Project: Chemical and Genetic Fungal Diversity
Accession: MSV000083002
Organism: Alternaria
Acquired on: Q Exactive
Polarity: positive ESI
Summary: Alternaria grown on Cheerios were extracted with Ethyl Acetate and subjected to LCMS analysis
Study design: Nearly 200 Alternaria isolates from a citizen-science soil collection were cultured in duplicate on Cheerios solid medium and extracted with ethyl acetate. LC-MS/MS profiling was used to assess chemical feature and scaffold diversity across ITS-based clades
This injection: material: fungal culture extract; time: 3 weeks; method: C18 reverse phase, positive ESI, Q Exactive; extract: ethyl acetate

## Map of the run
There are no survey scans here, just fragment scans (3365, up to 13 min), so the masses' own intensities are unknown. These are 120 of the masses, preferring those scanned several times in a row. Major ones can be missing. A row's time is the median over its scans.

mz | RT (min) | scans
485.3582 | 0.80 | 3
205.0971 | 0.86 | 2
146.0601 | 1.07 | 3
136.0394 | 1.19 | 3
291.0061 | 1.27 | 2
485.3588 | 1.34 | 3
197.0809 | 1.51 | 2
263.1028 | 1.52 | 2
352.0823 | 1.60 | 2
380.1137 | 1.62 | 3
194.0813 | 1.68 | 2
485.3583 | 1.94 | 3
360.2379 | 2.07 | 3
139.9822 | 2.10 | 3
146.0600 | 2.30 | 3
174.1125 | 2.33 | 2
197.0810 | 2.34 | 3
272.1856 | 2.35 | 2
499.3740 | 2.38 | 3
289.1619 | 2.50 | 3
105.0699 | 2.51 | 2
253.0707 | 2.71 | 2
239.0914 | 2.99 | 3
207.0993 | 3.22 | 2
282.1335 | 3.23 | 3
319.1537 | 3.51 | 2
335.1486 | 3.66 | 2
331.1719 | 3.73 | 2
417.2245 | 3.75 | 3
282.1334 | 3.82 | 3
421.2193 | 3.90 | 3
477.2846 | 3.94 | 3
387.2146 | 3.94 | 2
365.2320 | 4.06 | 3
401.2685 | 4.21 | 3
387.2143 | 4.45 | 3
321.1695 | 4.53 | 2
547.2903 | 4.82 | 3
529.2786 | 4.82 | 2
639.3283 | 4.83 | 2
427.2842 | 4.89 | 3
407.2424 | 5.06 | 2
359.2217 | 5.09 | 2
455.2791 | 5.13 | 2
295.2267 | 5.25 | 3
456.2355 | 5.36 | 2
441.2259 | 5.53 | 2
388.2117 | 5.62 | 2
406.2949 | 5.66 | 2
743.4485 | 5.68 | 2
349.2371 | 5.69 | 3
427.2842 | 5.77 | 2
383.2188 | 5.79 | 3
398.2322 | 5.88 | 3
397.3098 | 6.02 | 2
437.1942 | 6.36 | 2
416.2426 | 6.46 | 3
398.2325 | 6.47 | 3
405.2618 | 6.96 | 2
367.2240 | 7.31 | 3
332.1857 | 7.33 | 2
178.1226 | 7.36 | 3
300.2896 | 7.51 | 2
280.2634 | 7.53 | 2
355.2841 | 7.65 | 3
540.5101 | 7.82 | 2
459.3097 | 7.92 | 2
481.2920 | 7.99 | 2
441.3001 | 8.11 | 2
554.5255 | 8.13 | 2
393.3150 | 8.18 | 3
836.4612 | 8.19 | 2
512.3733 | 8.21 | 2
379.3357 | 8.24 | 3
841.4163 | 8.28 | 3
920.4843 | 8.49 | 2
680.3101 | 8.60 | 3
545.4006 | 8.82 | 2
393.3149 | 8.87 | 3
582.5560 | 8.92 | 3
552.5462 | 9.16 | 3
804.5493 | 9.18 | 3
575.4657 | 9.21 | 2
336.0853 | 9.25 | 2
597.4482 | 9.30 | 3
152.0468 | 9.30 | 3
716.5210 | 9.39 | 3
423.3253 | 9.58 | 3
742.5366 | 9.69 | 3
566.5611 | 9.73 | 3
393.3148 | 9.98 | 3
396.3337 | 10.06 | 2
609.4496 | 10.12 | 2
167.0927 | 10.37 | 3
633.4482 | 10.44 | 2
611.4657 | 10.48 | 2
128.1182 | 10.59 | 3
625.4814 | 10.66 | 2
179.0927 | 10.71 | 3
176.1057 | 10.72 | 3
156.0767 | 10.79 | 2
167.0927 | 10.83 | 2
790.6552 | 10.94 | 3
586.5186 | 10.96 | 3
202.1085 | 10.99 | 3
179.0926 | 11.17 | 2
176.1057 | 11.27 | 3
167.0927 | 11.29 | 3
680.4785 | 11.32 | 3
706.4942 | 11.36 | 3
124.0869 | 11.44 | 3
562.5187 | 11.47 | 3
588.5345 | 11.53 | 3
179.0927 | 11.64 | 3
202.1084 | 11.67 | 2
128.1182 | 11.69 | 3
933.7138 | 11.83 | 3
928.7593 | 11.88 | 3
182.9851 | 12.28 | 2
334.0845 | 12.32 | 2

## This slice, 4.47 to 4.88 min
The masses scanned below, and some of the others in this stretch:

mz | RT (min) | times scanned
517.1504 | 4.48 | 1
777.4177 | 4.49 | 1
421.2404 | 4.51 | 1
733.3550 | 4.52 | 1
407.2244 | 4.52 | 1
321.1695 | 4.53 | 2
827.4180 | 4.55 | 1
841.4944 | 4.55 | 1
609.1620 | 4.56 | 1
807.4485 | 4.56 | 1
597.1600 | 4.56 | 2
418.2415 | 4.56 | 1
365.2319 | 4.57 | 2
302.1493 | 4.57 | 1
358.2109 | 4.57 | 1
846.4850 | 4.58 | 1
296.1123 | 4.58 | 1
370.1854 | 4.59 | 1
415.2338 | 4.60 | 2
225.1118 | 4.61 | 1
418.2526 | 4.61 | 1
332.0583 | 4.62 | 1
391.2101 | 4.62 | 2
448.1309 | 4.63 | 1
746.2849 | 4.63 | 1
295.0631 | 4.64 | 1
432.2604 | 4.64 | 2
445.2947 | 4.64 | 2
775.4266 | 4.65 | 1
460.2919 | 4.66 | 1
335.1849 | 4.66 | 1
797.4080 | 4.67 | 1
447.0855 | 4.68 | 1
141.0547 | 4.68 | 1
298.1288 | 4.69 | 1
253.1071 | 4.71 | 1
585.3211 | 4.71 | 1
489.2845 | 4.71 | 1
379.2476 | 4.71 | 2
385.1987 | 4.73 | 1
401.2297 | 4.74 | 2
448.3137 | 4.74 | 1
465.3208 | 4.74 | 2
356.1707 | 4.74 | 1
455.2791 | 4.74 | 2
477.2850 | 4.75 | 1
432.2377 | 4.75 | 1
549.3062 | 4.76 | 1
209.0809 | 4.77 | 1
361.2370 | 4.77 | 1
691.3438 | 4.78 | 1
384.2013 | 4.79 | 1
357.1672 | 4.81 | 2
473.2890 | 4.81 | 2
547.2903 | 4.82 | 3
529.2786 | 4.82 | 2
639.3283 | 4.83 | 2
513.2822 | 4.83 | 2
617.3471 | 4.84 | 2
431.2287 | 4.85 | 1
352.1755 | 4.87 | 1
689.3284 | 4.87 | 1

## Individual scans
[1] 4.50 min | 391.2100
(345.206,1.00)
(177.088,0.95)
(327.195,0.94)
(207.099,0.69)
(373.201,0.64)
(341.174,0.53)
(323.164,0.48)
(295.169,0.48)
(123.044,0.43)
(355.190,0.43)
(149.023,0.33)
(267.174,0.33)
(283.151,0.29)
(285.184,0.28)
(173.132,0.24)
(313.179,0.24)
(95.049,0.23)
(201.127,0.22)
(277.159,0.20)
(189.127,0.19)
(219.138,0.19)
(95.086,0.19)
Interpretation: Best ion formula, uncertain: C22H31O6+. (p = 0.74).
Peaks:
- 95.049 C6H7O+
- 95.086 C7H11+
- 123.044 C7H7O2+
- 149.023 C8H5O3+
- 173.132 C13H17+
- 189.127 C13H17O+
- 201.127 C14H17O+
- 219.138 C14H19O2+
- 267.174 C19H23O+
- 277.159 C20H21O+
- 285.184 C19H25O2+
- 295.169 C20H23O2+
- 313.179 C20H25O3+ (C2H6O3 lost)
- 323.164 C21H23O3+
- 327.195 C21H27O3+ (CH2O2 + H2O lost)
- 341.174 C21H25O4+
- 345.206 C21H29O4+ (CH2O2 lost)
- 355.190 C22H27O4+ (2 H2O lost)
- 373.201 C22H29O5+ (H2O lost)

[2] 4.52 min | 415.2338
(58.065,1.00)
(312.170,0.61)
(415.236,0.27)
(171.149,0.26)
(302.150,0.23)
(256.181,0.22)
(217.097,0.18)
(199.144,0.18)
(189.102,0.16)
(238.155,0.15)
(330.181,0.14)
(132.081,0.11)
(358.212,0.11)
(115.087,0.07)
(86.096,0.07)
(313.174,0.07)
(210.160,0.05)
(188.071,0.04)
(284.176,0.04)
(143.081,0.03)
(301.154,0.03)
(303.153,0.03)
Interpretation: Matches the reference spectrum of Tentoxin. Formula C22H30N4O4, ion [M+H]+, structure CC(C)CC1NC(=O)C(C)N(C)C(=O)CNC(=O)C(=Cc2ccccc2)N(C)C1=O. No standard was run, so an isomer is possible. Belongs to Organic acids and derivatives > Carboxylic acids and derivatives.
Peaks:
- 58.065 C3H8N+
- 86.096 C5H12N+
- 115.087 C5H11N2O+
- 132.081 C9H10N+
- 143.081 C6H11N2O2+
- 171.149 C9H19N2O+
- 188.071 C11H10NO2+
- 189.102 C11H13N2O+
- 199.144 C10H19N2O2+
- 210.160 C11H20N3O+
- 217.097 C12H13N2O2+
- 238.155 C12H20N3O2+
- 256.181 C16H22N3+
- 284.176 C17H22N3O+
- 301.154 C17H21N2O3+
- 302.150 C16H20N3O3+
- 312.170 C18H22N3O2+
- 330.181 C18H24N3O3+ (C4H7NO lost)
- 358.212 C20H28N3O3+ (C2H3NO lost)
- 415.236 precursor

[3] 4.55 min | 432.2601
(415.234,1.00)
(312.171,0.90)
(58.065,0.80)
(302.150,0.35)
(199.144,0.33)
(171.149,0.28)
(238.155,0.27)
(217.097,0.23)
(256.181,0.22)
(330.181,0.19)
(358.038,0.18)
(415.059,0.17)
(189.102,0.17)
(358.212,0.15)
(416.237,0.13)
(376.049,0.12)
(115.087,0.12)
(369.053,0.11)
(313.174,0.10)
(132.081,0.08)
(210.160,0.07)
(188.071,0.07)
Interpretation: [M+NH4]+ of C22H30N4O4; a weak lead is Tentoxin, CC(C)CC1NC(=O)C(C)N(C)C(=O)CNC(=O)C(=Cc2ccccc2)N(C)C1=O or something close to it. (p = 0.66). Class: Carboxylic acids and derivatives.
Peaks:
- 58.065 C3H8N+
- 115.087 C5H11N2O+
- 132.081 C9H10N+
- 171.149 C9H19N2O+
- 188.071 C11H10NO2+
- 189.102 C11H13N2O+
- 199.144 C10H19N2O2+
- 210.160 C11H20N3O+
- 217.097 C12H13N2O2+
- 238.155 C12H20N3O2+
- 256.181 C16H22N3+
- 302.150 C16H20N3O3+
- 312.171 C18H22N3O2+
- 330.181 C18H24N3O3+
- 358.212 C20H28N3O3+ (C2H6N2O lost)
- 415.234 C22H31N4O4+ (NH3 lost)

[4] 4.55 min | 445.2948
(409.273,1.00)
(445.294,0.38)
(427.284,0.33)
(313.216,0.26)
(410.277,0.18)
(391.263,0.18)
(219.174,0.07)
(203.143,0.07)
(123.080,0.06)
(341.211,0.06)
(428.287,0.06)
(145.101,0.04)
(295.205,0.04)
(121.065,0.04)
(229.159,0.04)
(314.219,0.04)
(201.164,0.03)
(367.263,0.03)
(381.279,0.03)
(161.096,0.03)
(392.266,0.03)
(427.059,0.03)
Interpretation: The ion is C27H41O5+. (p = 1.00).
Peaks:
- 123.080 C8H11O+
- 145.101 C11H13+
- 203.143 C14H19O+
- 219.174 C15H23O+
- 295.205 C21H27O+
- 313.216 C21H29O2+
- 341.211 C22H29O3+
- 391.263 C27H35O2+ (3 H2O lost)
- 409.273 C27H37O3+ (2 H2O lost)
- 427.284 C27H39O4+ (H2O lost)
- 445.294 precursor

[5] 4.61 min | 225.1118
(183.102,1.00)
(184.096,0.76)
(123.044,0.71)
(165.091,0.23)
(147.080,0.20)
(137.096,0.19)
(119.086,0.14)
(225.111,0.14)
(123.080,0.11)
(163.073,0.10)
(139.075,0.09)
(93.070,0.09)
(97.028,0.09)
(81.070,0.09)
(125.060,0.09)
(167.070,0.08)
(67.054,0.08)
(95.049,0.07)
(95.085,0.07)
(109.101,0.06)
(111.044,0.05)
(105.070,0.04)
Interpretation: C12H17O4+; most likely C12H16O4 as [M+H]+. No structure assigned. (p = 0.94).
Peaks:
- 67.054 C5H7+
- 81.070 C6H9+
- 93.070 C7H9+
- 95.049 C6H7O+
- 95.085 C7H11+
- 97.028 C5H5O2+
- 105.070 C8H9+
- 109.101 C8H13+
- 111.044 C6H7O2+
- 119.086 C9H11+
- 123.044 C7H7O2+
- 123.080 C8H11O+
- 125.060 C7H9O2+
- 137.096 C9H13O+ (C3H4O3 lost)
- 139.075 C8H11O2+ (C4H6O2 lost)
- 147.080 C10H11O+ (C2H6O3 lost)
- 165.091 C10H13O2+ (C2H4O2 lost)
- 167.070 C9H11O3+ (C3H6O lost)
- 183.102 C10H15O3+ (C2H2O lost)
- 225.111 precursor

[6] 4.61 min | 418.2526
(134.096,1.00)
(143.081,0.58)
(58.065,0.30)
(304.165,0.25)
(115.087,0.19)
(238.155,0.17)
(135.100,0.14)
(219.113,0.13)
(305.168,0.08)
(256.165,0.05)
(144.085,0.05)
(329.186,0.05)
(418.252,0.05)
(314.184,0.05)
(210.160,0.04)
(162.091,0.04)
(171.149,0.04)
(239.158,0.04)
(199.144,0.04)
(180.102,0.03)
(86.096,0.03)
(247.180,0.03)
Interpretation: C22H33N4O4+; most likely C22H32N4O4 as [M+H]+. No structure assigned. (p = 0.85) Class: Carboxylic acids and derivatives. The selected precursor is its M+1 isotope peak.

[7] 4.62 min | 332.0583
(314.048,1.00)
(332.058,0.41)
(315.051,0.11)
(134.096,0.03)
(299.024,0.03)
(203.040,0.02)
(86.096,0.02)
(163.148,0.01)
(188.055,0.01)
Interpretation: Best ion formula, uncertain: C16H14NO5S+. (p = 0.51).
Possible structures for C16H13NO5S [M+H]+ (probability):
- Altenusinoide B, COc1cc(O)c(C(=O)O)c(-c2cc(O)c3ncsc3c2C)c1: 0.17
- Altenusinoide A, COc1cc(O)c(C(=O)O)c(-c2c(C)cc(O)c3ncsc23)c1: 0.10
- other: 0.73
Peaks:
- 314.048 C16H12NO4S+ (H2O lost)
- 332.058 precursor

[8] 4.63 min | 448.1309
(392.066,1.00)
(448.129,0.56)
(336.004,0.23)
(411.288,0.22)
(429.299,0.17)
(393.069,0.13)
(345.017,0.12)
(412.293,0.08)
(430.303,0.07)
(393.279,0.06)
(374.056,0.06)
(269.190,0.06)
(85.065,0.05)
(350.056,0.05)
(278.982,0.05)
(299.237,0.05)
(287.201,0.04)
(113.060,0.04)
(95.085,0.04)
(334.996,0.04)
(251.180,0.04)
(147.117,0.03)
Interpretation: Reads as metal adduct ion. (p = 0.50)

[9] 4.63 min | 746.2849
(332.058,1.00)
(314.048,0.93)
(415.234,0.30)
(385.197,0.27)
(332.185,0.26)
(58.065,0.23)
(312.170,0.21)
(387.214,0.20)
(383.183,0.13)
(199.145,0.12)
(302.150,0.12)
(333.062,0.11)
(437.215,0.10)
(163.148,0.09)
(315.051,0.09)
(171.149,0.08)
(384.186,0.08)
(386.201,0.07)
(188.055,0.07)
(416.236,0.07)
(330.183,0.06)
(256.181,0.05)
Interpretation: Low-mass fragments fit 171.149 C9H19N2O+, 163.148 C12H19+, 58.065 C3H8N+.

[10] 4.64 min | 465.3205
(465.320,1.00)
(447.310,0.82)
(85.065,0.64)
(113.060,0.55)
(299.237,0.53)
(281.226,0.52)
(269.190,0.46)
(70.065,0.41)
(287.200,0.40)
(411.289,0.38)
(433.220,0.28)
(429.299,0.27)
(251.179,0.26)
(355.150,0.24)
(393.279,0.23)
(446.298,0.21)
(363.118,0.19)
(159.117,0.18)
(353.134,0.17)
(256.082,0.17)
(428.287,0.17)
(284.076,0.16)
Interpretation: Precursor loses H2O to 447.310, 2 H2O to 429.299, 3 H2O to 411.289. Low-mass fragments fit 159.117 C12H15+, 113.060 C6H9O2+, 85.065 C5H9O+, 70.065 C4H8N+.

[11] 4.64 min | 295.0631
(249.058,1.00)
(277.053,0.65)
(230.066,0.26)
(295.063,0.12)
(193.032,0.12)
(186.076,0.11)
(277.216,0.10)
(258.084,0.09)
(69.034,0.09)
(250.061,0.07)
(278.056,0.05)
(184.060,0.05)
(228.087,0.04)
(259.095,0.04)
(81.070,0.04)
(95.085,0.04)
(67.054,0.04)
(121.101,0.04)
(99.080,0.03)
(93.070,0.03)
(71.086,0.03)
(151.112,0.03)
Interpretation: [M+H]+ of C14H14O5S; a weak lead is MSA-2, COc1cc2cc(C(=O)CCC(=O)O)sc2cc1OC or something close to it. (p = 0.56).
Possible structures for C14H14O5S [M+H]+ (probability):
- MSA-2, COc1cc2cc(C(=O)CCC(=O)O)sc2cc1OC: 0.10
- other: 0.90
Peaks:
- 69.034 C4H5O+
- 193.032 C10H9O2S+
- 249.058 C13H13O3S+ (CH2O2 lost)
- 277.053 C14H13O4S+ (H2O lost)
- 295.063 precursor

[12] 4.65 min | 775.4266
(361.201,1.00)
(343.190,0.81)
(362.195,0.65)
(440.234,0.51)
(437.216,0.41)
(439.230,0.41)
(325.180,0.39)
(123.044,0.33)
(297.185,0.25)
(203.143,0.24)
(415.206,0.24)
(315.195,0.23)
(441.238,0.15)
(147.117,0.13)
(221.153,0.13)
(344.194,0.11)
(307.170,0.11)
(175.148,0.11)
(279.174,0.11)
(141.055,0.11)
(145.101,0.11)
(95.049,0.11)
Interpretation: Low-mass fragments fit 147.117 C11H15+, 145.101 C11H13+, 141.055 C7H9O3+, 123.044 C7H7O2+, 95.049 C6H7O+.

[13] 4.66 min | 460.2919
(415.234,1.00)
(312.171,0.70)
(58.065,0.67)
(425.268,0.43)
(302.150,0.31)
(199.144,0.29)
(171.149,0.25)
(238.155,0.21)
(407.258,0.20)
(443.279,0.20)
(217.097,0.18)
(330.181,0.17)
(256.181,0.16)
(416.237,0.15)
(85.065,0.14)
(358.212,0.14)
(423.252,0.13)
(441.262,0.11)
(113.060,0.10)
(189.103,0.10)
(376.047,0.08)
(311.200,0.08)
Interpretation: Precursor loses C2H7N to 415.234. Low-mass fragments fit 171.149 C9H19N2O+, 113.060 C6H9O2+, 85.065 C5H9O+, 58.065 C3H8N+. Candidate ion formulas, none certain: C24H38N5O4+ 0.12.

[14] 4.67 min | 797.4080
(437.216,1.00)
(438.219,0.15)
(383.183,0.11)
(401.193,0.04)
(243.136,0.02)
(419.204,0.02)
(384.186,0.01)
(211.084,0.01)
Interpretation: Best ion formula, uncertain: C42H62NaO13+. Another ion of the same compound would help confirm this. (p = 0.68).
Peaks:
- 383.183 C21H28NaO5+
- 401.193 C21H30NaO6+

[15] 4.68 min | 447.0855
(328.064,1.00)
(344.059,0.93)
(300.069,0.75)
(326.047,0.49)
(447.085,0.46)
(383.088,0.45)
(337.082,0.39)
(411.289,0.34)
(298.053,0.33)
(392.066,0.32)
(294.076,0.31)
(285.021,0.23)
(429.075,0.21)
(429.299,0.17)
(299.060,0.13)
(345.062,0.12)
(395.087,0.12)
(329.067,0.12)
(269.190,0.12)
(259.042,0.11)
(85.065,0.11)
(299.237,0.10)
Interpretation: C20H19N2O8S+; most likely C20H18N2O8S as [M+H]+. No structure assigned. (p = 0.81).
Peaks:
- 85.065 C5H9O+
- 259.042 C14H11O3S+
- 285.021 C15H9O4S+
- 294.076 C17H12NO4+
- 298.053 C16H12NO3S+
- 300.069 C16H14NO3S+
- 326.047 C17H12NO4S+
- 328.064 C17H14NO4S+
- 337.082 C18H13N2O5+
- 344.059 C17H14NO5S+
- 383.088 C19H15N2O7+ (CH4OS lost)
- 392.066 C17H16N2O7S+•
- 395.087 C20H15N2O7+
- 429.075 C20H17N2O7S+ (H2O lost)
- 447.085 precursor

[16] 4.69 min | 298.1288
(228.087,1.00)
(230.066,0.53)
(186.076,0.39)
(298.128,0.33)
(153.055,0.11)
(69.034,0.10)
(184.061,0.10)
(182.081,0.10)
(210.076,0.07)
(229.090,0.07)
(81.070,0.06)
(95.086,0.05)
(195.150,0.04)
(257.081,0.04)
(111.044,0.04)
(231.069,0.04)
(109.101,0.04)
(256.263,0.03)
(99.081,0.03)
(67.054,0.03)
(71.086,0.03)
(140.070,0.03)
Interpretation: C14H20NO6+; most likely C14H19NO6 as [M+H]+. No structure assigned. (p = 0.85).
Peaks:
- 69.034 C4H5O+
- 81.070 C6H9+
- 95.086 C7H11+
- 153.055 C8H9O3+
- 182.081 C9H12NO3+
- 184.061 C8H10NO4+
- 186.076 C8H12NO4+
- 210.076 C10H12NO4+ (C4H8O2 lost)
- 228.087 C10H14NO5+ (C4H6O lost)
- 230.066 C9H12NO6+ (C5H8 lost)
- 298.128 precursor

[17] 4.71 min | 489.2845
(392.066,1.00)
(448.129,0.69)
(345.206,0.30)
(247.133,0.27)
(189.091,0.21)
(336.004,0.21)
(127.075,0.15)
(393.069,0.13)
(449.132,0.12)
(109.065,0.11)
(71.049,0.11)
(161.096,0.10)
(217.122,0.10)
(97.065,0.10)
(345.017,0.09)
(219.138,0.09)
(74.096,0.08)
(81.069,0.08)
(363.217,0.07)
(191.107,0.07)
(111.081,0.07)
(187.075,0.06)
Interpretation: Best ion formula, uncertain: C28H41O7+. This scan alone may not settle the call. Some main peaks are unassigned, so the spectrum may be mixed.

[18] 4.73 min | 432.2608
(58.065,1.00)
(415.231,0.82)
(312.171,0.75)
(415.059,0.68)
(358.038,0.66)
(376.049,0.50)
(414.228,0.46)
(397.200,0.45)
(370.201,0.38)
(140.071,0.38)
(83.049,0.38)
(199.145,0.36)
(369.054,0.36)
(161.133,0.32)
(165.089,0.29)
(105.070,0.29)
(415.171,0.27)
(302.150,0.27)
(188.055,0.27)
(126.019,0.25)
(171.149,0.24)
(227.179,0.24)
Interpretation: Best ion formula, uncertain: C22H34N5O4+. (p = 0.83).
Peaks:
- 58.065 C3H8N+
- 83.049 C5H7O+
- 105.070 C8H9+
- 126.019 C5H4NO3+
- 140.071 C7H10NO2+
- 161.133 C12H17+
- 165.089 C8H11N3O+•
- 171.149 C9H19N2O+
- 188.055 C5H8N4O4+•
- 199.145 C10H19N2O2+
- 227.179 C17H23+
- 302.150 C16H20N3O3+
- 312.171 C18H22N3O2+

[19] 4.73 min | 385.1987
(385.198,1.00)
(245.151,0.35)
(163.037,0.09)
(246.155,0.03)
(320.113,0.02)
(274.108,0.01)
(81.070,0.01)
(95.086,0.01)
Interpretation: C21H30NaO5+; most likely C21H30O5 as [M+Na]+. No structure assigned. (p = 0.72).
Possible structures for C21H30O5 [M+Na]+ (probability):
- Talarolutin A, CC1CC(=O)C2=C(O1)OC1(C)CCC3C(C)(C)C(O)CC(=O)C3(C)C1C2: 0.06
- CC1CC(=O)C2=C(O1)OC1(C)CCC3(O)C(C)(C)CCC(=O)C3(C)C1C2: 0.04
- other: 0.90
Peaks:
- 163.037 C7H8NaO3+
- 245.151 C14H22NaO2+
- 385.198 precursor

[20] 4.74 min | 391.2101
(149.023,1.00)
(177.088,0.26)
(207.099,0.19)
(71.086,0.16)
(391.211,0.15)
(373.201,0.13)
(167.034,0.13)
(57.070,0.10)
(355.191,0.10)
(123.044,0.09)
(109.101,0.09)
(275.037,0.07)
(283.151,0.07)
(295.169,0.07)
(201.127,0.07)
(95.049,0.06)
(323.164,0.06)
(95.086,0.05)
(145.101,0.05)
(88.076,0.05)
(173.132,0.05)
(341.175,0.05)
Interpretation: C22H31O6+; most likely C22H30O6 as [M+H]+. No structure assigned. This scan alone may not settle the call. (p = 0.77).
Peaks:
- 57.070 C4H9+
- 71.086 C5H11+
- 95.049 C6H7O+
- 95.086 C7H11+
- 109.101 C8H13+
- 123.044 C7H7O2+
- 145.101 C11H13+
- 149.023 C8H5O3+
- 167.034 C8H7O4+
- 173.132 C13H17+
- 201.127 C14H17O+
- 295.169 C20H23O2+
- 323.164 C21H23O3+
- 341.175 C21H25O4+
- 355.191 C22H27O4+ (2 H2O lost)
- 373.201 C22H29O5+ (H2O lost)
- 391.211 precursor

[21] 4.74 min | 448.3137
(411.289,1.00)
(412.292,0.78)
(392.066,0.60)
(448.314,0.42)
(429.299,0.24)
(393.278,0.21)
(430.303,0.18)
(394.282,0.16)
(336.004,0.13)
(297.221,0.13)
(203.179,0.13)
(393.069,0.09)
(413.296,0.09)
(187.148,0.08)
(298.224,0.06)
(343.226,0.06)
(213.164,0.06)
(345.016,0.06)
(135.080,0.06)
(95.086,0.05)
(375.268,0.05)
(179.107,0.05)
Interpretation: Best ion formula, uncertain: C27H43O5+. The selected precursor is its M+1 isotope peak.

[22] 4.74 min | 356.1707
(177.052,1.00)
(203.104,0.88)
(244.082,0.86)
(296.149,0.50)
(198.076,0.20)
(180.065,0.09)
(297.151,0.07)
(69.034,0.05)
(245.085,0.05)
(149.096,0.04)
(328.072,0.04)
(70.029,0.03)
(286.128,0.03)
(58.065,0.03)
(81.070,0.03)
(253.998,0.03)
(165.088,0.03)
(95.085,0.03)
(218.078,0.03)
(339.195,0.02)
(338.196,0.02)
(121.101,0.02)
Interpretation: Precursor loses C2H4O2 to 296.149. Low-mass fragments fit 69.034 C4H5O+.

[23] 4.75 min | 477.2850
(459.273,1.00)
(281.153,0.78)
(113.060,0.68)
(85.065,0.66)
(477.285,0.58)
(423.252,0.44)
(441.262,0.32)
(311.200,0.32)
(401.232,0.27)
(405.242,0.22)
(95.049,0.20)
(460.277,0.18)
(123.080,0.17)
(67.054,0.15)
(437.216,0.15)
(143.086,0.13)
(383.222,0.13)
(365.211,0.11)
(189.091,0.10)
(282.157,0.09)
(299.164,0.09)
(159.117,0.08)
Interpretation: C27H41O7+; most likely C27H40O7 as [M+H]+. No structure assigned. (p = 0.77).
Peaks:
- 67.054 C5H7+
- 85.065 C5H9O+
- 95.049 C6H7O+
- 113.060 C6H9O2+
- 123.080 C8H11O+
- 143.086 C11H11+
- 159.117 C12H15+
- 189.091 C12H13O2+
- 299.164 C19H23O3+
- 311.200 C21H27O2+
- 365.211 C24H29O3+
- 383.222 C24H31O4+
- 401.232 C24H33O5+ (C3H8O2 lost)
- 405.242 C27H33O3+
- 423.252 C27H35O4+ (3 H2O lost)
- 459.273 C27H39O6+ (H2O lost)
- 477.285 precursor

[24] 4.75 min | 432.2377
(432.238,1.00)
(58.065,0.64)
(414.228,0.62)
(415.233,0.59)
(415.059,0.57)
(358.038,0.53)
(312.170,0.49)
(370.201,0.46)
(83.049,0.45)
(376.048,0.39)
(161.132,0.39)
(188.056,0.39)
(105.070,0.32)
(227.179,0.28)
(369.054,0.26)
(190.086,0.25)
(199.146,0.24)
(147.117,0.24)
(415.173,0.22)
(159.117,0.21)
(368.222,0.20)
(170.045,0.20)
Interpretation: Best ion formula, uncertain: C24H34NO6+. (p = 0.85).
Peaks:
- 58.065 C3H8N+
- 83.049 C5H7O+
- 105.070 C8H9+
- 147.117 C11H15+
- 159.117 C12H15+
- 161.132 C12H17+
- 170.045 C7H8NO4+
- 188.056 C7H10NO5+
- 190.086 C11H12NO2+
- 227.179 C17H23+
- 368.222 C23H30NO3+ (CH2O2 + H2O lost)
- 370.201 C22H28NO4+ (C2H6O2 lost)
- 414.228 C24H32NO5+ (H2O lost)
- 432.238 precursor

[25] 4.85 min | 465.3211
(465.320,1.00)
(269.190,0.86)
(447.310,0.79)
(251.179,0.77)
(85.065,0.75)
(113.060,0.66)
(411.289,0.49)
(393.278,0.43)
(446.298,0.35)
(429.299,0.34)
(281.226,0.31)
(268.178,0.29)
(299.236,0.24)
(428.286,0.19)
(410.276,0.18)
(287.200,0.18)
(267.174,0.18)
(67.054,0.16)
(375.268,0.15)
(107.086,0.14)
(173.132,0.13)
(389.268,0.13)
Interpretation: C27H45O6+; most likely C27H44O6 as [M+H]+. No structure assigned. (p = 0.82).
Peaks:
- 67.054 C5H7+
- 85.065 C5H9O+
- 107.086 C8H11+
- 113.060 C6H9O2+
- 173.132 C13H17+
- 251.179 C19H23+
- 287.200 C19H27O2+
- 299.236 C21H31O+
- 375.268 C27H35O+
- 389.268 C24H37O4+ (C3H8O2 lost)
- 393.278 C27H37O2+
- 411.289 C27H39O3+ (3 H2O lost)
- 429.299 C27H41O4+ (2 H2O lost)
- 447.310 C27H43O5+ (H2O lost)
- 465.320 precursor

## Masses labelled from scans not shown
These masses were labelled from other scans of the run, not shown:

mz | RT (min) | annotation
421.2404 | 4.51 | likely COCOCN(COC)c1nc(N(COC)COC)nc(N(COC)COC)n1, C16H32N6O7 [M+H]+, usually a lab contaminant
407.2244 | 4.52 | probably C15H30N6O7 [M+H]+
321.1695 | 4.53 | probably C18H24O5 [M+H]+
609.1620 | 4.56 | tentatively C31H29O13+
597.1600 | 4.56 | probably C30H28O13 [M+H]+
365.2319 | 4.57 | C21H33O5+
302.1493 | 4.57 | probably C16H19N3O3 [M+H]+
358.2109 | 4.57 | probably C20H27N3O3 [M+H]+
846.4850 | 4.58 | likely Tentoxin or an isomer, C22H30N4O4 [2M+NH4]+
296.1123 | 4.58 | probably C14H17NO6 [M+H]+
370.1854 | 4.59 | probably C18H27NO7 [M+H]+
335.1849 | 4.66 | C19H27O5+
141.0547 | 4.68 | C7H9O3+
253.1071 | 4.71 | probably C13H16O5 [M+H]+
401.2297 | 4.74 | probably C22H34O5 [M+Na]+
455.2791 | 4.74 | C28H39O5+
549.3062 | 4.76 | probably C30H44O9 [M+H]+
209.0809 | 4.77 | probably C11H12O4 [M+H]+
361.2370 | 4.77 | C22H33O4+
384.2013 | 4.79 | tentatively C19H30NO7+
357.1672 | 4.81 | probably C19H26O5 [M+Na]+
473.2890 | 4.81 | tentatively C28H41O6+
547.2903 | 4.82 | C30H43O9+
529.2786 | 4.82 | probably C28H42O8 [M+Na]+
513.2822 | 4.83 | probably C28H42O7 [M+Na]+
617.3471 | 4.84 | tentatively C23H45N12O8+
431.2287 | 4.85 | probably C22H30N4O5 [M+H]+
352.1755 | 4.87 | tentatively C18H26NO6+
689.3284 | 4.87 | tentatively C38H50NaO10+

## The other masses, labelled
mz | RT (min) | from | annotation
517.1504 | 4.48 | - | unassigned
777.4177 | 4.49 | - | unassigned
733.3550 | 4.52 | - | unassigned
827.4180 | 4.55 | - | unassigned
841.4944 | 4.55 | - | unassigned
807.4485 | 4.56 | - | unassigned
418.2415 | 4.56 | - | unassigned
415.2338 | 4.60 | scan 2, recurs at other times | putatively Tentoxin or an isomer, C22H30N4O4 [M+H]+ (perhaps background, or a peak's tail)
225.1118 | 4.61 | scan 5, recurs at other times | probably C12H16O4 [M+H]+ (perhaps background, or a peak's tail)
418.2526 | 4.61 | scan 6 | perhaps an isotope peak of C22H33N4O4+
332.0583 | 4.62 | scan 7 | tentatively C16H14NO5S+
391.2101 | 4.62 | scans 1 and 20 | probably C22H30O6 [M+H]+
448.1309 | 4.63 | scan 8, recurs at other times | probably a metal adduct ion (perhaps background, or a peak's tail)
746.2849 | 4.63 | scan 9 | unassigned
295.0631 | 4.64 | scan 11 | tentatively MSA-2 or an isomer, C14H14O5S [M+H]+
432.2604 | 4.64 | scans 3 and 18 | tentatively Tentoxin or an isomer, C22H30N4O4 [M+NH4]+
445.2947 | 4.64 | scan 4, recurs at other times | C27H41O5+ (perhaps background, or a peak's tail)
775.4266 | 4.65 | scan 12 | unassigned
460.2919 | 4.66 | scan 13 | unassigned
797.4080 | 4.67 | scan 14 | tentatively C42H62NaO13+
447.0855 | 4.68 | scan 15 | probably C20H18N2O8S [M+H]+
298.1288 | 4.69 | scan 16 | probably C14H19NO6 [M+H]+
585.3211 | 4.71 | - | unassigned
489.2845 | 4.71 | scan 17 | tentatively C28H41O7+ (the spectrum may be mixed)
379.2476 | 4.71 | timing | probably [M+H]+ of the molecule that gives 401.2297 (C22H34O5)
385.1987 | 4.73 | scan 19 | probably C21H30O5 [M+Na]+
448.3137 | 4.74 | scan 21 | perhaps an isotope peak of C27H43O5+
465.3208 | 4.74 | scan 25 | probably C27H44O6 [M+H]+
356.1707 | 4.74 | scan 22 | unassigned
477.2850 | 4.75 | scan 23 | probably C27H40O7 [M+H]+
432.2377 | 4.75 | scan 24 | tentatively C24H34NO6+
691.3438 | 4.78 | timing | probably [2M+Na]+ of the molecule that gives 357.1672 (C19H26O5)
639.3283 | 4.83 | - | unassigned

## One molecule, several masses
- At 4.74 min, 2 masses probably come from one molecule, C22H34O5: 401.2297 [M+Na]+ and 379.2476 [M+H]+.
- At 4.81 min, 2 masses probably come from one molecule, C19H26O5: 357.1672 [M+Na]+ and 691.3438 [2M+Na]+.